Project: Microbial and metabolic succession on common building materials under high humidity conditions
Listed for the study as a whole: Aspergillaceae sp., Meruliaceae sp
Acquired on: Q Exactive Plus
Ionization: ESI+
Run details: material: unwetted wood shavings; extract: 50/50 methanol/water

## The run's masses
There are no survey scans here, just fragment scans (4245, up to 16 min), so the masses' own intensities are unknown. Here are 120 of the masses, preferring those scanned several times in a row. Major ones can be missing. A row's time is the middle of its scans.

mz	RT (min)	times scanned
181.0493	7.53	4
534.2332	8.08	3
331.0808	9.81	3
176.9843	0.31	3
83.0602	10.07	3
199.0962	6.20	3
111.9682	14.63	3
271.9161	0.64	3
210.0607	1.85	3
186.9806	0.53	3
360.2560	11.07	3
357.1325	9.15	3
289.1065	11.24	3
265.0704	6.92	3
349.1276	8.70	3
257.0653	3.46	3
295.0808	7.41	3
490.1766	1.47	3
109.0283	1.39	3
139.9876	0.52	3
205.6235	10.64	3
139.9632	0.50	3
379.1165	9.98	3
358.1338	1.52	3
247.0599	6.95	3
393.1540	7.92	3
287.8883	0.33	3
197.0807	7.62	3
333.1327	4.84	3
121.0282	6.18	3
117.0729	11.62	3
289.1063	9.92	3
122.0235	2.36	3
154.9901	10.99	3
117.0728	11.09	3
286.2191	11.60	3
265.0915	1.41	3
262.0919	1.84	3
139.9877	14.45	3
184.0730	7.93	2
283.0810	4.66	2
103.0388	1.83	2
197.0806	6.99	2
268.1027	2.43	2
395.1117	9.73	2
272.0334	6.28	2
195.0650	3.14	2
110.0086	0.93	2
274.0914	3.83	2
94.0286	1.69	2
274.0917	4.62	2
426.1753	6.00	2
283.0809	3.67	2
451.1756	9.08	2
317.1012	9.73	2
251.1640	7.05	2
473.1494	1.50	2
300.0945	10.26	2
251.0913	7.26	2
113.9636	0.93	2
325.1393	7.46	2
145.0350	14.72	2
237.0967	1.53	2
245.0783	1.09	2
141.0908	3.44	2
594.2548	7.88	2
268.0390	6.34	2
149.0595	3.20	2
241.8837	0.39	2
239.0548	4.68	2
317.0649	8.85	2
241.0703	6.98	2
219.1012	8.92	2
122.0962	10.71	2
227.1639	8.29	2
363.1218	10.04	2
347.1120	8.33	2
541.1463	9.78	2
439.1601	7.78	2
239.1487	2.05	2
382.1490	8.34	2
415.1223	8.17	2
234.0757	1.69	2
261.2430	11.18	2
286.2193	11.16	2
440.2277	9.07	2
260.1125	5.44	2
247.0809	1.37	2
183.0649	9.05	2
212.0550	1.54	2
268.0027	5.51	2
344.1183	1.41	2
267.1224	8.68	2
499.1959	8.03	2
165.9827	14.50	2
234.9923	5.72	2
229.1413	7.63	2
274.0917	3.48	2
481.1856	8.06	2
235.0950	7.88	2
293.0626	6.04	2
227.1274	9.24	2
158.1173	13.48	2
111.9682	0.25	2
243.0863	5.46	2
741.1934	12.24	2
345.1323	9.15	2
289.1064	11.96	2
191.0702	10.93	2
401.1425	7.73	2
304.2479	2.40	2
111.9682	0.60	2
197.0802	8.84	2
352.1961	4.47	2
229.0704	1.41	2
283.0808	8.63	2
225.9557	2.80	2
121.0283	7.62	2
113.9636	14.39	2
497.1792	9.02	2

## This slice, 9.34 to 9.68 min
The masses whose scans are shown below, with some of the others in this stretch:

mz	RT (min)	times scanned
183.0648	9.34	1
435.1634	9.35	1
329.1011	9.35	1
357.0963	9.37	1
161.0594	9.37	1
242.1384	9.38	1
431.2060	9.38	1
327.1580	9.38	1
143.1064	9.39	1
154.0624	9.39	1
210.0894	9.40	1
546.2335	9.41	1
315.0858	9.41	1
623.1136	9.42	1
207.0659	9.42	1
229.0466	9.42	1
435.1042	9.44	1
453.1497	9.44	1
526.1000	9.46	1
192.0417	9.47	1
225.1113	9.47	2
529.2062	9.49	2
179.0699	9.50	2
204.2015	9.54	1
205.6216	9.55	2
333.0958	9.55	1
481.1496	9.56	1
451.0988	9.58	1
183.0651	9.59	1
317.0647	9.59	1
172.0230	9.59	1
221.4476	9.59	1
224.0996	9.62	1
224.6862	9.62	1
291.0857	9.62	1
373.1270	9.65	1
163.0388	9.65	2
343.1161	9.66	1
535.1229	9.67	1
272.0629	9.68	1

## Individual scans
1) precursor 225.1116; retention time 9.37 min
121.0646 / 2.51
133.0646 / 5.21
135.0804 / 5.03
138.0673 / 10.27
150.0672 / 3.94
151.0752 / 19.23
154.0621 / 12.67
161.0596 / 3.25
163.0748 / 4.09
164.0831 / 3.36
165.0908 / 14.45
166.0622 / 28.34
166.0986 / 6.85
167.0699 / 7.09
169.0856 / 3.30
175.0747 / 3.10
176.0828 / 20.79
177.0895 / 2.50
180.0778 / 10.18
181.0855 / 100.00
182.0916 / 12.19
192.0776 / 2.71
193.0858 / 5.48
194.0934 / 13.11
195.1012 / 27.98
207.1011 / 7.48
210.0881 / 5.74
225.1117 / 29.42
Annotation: The ion is C12H17O4+. Another ion of the same compound would help confirm this.
Annotated peaks: 133.0646 = C9H9O+ loss of C3H8O3; 135.0804 = C9H11O+ loss of C3H6O3; 138.0673 = C8H10O2+•; 151.0752 = C9H11O2+ loss of C3H6O2; 154.0621 = C8H10O3+•; 163.0748 = C10H11O2+ loss of C2H6O2; 165.0908 = C10H13O2+ loss of C2H4O2; 166.0622 = C9H10O3+•; 167.0699 = C9H11O3+ loss of C3H6O; 176.0828 = C11H12O2+•; 180.0778 = C10H12O3+•; 181.0855 = C10H13O3+ loss of C2H4O; 193.0858 = C11H13O3+ loss of CH4O; 194.0934 = C11H14O3+•; 195.1012 = C11H15O3+ loss of CH2O; 207.1011 = C12H15O3+ loss of H2O; 225.1117 = C12H17O4+ precursor

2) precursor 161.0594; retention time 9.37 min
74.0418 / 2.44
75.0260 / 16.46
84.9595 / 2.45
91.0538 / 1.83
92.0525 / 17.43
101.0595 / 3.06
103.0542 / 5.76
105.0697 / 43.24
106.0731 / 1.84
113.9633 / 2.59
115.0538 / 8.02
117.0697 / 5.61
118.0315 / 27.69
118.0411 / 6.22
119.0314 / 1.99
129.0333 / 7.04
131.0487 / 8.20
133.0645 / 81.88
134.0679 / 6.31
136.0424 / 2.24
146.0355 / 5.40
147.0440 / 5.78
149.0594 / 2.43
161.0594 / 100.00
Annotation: The ion is C10H9O2+.
Annotated peaks: 103.0542 = C8H7+ loss of C2H2O2; 105.0697 = C8H9+ loss of C2O2; 115.0538 = C9H7+ loss of CH2O2; 117.0697 = C9H9+ loss of CO2; 129.0333 = C9H5O+ loss of CH4O; 131.0487 = C9H7O+ loss of CH2O; 133.0645 = C9H9O+ loss of CO; 147.0440 = C9H7O2+ loss of CH2; 161.0594 = C10H9O2+ precursor

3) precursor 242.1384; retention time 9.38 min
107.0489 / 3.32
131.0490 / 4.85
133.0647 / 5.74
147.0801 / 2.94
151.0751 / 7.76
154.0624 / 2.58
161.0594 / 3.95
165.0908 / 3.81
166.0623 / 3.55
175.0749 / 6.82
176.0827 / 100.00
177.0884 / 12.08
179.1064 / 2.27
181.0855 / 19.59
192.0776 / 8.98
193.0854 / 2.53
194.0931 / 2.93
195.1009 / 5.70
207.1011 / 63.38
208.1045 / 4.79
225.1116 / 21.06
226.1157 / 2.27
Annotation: Likely formula C12H16O4 ([M+NH4]+, ion C12H20NO4+).
Annotated peaks: 131.0490 = C9H7O+; 133.0647 = C9H9O+; 151.0751 = C9H11O2+ loss of C3H9NO2; 175.0749 = C11H11O2+; 176.0827 = C11H12O2+•; 181.0855 = C10H13O3+ loss of C2H7NO; 195.1009 = C11H15O3+ loss of CH5NO; 207.1011 = C12H15O3+ loss of H2O + NH3; 225.1116 = C12H17O4+ loss of NH3
Possible structures for C12H16O4 [M+NH4]+ (probability): 3,4,5-Trimethoxycinnamyl alcohol, COc1cc(C=CCO)cc(OC)c1OC: 13%; 2-[(3,4,5-trimethoxyphenyl)methyl]oxirane, COc1cc(CC2CO2)cc(OC)c1OC (in silico): 4%; something else: 83%

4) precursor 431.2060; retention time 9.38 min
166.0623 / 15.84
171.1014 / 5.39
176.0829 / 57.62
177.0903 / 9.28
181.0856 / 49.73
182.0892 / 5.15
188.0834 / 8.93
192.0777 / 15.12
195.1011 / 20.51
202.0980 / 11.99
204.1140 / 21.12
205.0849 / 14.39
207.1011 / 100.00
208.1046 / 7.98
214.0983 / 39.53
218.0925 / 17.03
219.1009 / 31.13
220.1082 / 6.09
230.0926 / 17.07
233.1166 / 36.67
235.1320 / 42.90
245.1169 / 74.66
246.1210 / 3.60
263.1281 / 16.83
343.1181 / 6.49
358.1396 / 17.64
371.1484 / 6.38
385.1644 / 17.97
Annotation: Likely formula C24H30O7 ([M+H]+, ion C24H31O7+).
Annotated peaks: 166.0623 = C9H10O3+•; 171.1014 = C9H15O3+; 176.0829 = C11H12O2+•; 177.0903 = C11H13O2+; 181.0856 = C10H13O3+; 192.0777 = C11H12O3+•; 195.1011 = C11H15O3+; 202.0980 = C13H14O2+•; 204.1140 = C13H16O2+•; 205.0849 = C12H13O3+; 207.1011 = C12H15O3+; 214.0983 = C14H14O2+•; 218.0925 = C13H14O3+•; 219.1009 = C13H15O3+; 230.0926 = C14H14O3+•; 233.1166 = C14H17O3+; 235.1320 = C14H19O3+; 245.1169 = C15H17O3+; 263.1281 = C15H19O4+; 343.1181 = C19H19O6+ loss of C5H12O; 358.1396 = C20H22O6+•; 371.1484 = C21H23O6+ loss of C3H8O; 385.1644 = C22H25O6+ loss of C2H6O

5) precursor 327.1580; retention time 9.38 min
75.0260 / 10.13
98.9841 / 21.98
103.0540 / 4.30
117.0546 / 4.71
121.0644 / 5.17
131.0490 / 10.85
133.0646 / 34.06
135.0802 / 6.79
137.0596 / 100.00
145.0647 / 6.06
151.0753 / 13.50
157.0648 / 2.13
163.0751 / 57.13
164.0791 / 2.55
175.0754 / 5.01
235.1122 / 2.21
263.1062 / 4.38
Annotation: The ion is C20H23O4+.
Annotated peaks: 103.0540 = C8H7+; 117.0546 = C5H9O3+; 121.0644 = C8H9O+; 131.0490 = C9H7O+; 133.0646 = C9H9O+; 135.0802 = C9H11O+; 137.0596 = C8H9O2+; 145.0647 = C10H9O+; 151.0753 = C9H11O2+; 163.0751 = C10H11O2+; 175.0754 = C11H11O2+; 263.1062 = C18H15O2+

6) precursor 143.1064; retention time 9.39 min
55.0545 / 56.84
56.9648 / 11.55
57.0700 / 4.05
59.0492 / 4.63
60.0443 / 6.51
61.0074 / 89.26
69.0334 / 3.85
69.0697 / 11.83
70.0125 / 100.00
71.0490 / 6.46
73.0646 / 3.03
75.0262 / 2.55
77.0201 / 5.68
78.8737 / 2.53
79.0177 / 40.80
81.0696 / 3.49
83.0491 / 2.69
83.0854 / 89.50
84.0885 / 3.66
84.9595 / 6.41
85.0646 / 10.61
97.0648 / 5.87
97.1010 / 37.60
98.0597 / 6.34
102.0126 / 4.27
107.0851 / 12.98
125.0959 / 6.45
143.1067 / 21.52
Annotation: Likely formula C8H14O2 ([M+H]+, ion C8H15O2+).

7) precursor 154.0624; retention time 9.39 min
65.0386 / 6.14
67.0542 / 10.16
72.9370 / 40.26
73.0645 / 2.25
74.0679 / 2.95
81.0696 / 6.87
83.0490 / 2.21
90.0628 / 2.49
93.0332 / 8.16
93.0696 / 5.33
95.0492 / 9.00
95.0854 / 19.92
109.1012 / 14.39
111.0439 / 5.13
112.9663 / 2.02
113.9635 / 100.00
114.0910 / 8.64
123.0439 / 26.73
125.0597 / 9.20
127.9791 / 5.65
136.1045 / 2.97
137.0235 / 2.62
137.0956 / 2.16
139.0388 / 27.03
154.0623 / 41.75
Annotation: By mass alone: 93.0696 C7H9+, 81.0696 C6H9+, 65.0386 C5H5+.

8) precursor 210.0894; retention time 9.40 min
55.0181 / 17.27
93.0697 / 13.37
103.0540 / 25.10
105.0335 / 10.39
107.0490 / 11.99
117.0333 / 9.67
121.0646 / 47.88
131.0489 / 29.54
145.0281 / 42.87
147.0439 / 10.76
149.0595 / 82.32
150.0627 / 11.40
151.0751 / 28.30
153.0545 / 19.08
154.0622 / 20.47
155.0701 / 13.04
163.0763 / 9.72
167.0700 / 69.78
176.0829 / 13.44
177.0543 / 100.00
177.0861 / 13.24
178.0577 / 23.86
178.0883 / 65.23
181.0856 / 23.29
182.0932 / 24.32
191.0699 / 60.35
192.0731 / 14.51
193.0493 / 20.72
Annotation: Mass differences fit CO to 182.0932. By mass alone: 103.0540 C8H7+, 93.0697 C7H9+, 55.0181 C3H3O+. Formula candidates: C7H17NO4P+, score 0.10.

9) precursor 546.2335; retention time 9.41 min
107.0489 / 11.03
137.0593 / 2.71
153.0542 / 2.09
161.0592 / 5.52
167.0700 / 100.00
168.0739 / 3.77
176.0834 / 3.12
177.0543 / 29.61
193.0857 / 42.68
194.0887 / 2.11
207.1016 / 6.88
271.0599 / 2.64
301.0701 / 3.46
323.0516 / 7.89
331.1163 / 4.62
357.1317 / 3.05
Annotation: Tentative composition C28H36NO10+.
Annotated peaks: 107.0489 = C7H7O+; 161.0592 = C10H9O2+; 167.0700 = C9H11O3+; 177.0543 = C10H9O3+; 193.0857 = C11H13O3+; 207.1016 = C12H15O3+; 331.1163 = C18H19O6+

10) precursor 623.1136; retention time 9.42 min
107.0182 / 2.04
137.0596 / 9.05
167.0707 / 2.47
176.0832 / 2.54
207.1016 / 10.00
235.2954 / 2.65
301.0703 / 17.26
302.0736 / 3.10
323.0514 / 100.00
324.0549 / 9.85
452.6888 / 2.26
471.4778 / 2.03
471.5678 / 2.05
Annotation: Formula candidates: C32H24NaO12+, score 0.09.

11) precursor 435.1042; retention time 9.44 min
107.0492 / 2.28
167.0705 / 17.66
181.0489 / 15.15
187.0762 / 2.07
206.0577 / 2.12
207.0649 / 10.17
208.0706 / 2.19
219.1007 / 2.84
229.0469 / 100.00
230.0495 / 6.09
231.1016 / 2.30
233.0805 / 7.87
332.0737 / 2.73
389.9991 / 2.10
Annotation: Tentative composition C24H19O8+. This scan alone may not settle the call. Much of the strong signal is not assigned to this ion.

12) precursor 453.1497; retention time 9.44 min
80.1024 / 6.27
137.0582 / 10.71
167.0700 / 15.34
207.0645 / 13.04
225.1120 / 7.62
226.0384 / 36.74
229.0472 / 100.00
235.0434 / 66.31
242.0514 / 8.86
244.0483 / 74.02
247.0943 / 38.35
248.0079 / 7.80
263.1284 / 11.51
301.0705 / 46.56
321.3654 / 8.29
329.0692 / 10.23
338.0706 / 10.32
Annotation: Unknown.

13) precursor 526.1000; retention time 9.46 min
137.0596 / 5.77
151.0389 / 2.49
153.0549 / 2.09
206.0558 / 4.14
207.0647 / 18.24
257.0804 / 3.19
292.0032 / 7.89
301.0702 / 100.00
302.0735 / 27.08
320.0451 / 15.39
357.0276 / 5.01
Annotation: Formula candidates: C22H24NO12S+, score 0.10.

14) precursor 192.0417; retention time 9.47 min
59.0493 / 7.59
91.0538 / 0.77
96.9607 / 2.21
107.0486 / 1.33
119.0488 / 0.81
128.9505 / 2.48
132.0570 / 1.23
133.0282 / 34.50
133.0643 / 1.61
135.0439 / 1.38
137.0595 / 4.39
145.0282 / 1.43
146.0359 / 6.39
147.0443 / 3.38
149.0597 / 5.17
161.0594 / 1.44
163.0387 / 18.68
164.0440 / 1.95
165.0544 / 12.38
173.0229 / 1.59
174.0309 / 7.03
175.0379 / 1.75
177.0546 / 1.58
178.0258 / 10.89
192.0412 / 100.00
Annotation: Mass differences fit H2O to 174.0309, CH2O2 to 146.0359. By mass alone: 59.0493 C3H7O+.

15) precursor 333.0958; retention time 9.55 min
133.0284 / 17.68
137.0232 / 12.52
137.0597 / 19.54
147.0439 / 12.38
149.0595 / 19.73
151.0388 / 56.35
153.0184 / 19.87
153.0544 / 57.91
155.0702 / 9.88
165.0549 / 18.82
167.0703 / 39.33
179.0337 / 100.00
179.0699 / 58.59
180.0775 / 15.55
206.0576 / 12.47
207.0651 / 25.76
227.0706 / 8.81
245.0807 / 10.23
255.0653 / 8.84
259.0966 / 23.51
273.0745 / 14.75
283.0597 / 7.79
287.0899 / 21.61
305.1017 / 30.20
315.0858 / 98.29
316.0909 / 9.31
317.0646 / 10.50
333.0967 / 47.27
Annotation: Likely formula C17H16O7 ([M+H]+, ion C17H17O7+). This scan alone may not settle the call.
Annotated peaks: 133.0284 = C8H5O2+; 137.0232 = C7H5O3+; 137.0597 = C8H9O2+; 147.0439 = C9H7O2+; 149.0595 = C9H9O2+; 151.0388 = C8H7O3+; 153.0184 = C7H5O4+; 153.0544 = C8H9O3+; 155.0702 = C8H11O3+; 165.0549 = C9H9O3+; 167.0703 = C9H11O3+; 179.0337 = C9H7O4+; 179.0699 = C10H11O3+; 180.0775 = C10H12O3+•; 206.0576 = C11H10O4+•; 207.0651 = C11H11O4+; 227.0706 = C14H11O3+; 245.0807 = C14H13O4+ loss of C3H4O3; 255.0653 = C15H11O4+ loss of C2H6O3; 259.0966 = C15H15O4+ loss of C2H2O3; 273.0745 = C15H13O5+ loss of C2H4O2; 283.0597 = C16H11O5+; 287.0899 = C16H15O5+ loss of CH2O2; 305.1017 = C16H17O6+ loss of CO; 315.0858 = C17H15O6+ loss of H2O; 317.0646 = C16H13O7+ loss of CH4; 333.0967 = C17H17O7+ precursor

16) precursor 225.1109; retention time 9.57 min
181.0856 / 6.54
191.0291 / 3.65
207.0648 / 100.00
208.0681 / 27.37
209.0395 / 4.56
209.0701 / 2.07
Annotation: Tentative composition C12H17O4+. This scan alone may not settle the call. Much of the strong signal is not assigned to this ion.

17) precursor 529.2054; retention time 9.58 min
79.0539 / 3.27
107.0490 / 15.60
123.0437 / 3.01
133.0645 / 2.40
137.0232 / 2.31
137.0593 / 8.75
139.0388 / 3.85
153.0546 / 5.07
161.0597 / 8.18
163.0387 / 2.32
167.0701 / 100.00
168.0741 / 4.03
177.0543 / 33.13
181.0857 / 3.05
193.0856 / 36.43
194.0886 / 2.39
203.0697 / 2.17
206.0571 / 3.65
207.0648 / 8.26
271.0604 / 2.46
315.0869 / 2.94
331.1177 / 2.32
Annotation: Tentative composition C28H33O10+.
Annotated peaks: 107.0490 = C7H7O+; 137.0593 = C8H9O2+; 153.0546 = C8H9O3+; 161.0597 = C10H9O2+; 167.0701 = C9H11O3+; 177.0543 = C10H9O3+; 193.0856 = C11H13O3+; 207.0648 = C11H11O4+

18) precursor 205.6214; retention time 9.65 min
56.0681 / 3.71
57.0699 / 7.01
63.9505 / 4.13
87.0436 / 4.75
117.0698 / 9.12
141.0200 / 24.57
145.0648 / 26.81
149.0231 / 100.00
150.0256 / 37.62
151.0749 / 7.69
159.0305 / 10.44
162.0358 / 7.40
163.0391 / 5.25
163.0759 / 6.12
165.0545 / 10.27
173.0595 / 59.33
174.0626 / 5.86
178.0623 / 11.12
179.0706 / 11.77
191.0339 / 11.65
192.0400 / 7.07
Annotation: Unassigned.

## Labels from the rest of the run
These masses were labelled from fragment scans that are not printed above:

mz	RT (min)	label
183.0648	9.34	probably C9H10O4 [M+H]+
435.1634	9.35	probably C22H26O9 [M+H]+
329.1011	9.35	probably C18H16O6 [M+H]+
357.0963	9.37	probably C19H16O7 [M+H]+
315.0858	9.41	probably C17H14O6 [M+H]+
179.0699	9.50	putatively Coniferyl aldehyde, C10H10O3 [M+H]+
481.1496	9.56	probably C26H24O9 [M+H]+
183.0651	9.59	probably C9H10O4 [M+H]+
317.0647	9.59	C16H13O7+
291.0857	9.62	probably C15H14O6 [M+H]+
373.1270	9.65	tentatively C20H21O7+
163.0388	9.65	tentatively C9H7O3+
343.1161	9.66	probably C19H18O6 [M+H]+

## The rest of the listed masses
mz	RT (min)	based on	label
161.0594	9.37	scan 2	C10H9O2+
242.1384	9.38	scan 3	probably C12H16O4 [M+NH4]+
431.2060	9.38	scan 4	probably C24H30O7 [M+H]+
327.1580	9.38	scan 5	C20H23O4+
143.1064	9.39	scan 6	probably C8H14O2 [M+H]+
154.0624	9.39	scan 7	unknown
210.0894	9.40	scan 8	unknown
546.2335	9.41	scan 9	tentatively C28H36NO10+
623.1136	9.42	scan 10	unknown
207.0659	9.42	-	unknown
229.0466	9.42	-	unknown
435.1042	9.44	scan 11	tentatively C24H19O8+ (the spectrum may be mixed)
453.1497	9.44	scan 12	unknown
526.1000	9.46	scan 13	unknown
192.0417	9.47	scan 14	unknown
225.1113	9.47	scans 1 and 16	probably C12H17O4+
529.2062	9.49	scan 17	tentatively C28H33O10+
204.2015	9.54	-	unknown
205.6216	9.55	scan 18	unknown
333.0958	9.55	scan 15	probably C17H16O7 [M+H]+
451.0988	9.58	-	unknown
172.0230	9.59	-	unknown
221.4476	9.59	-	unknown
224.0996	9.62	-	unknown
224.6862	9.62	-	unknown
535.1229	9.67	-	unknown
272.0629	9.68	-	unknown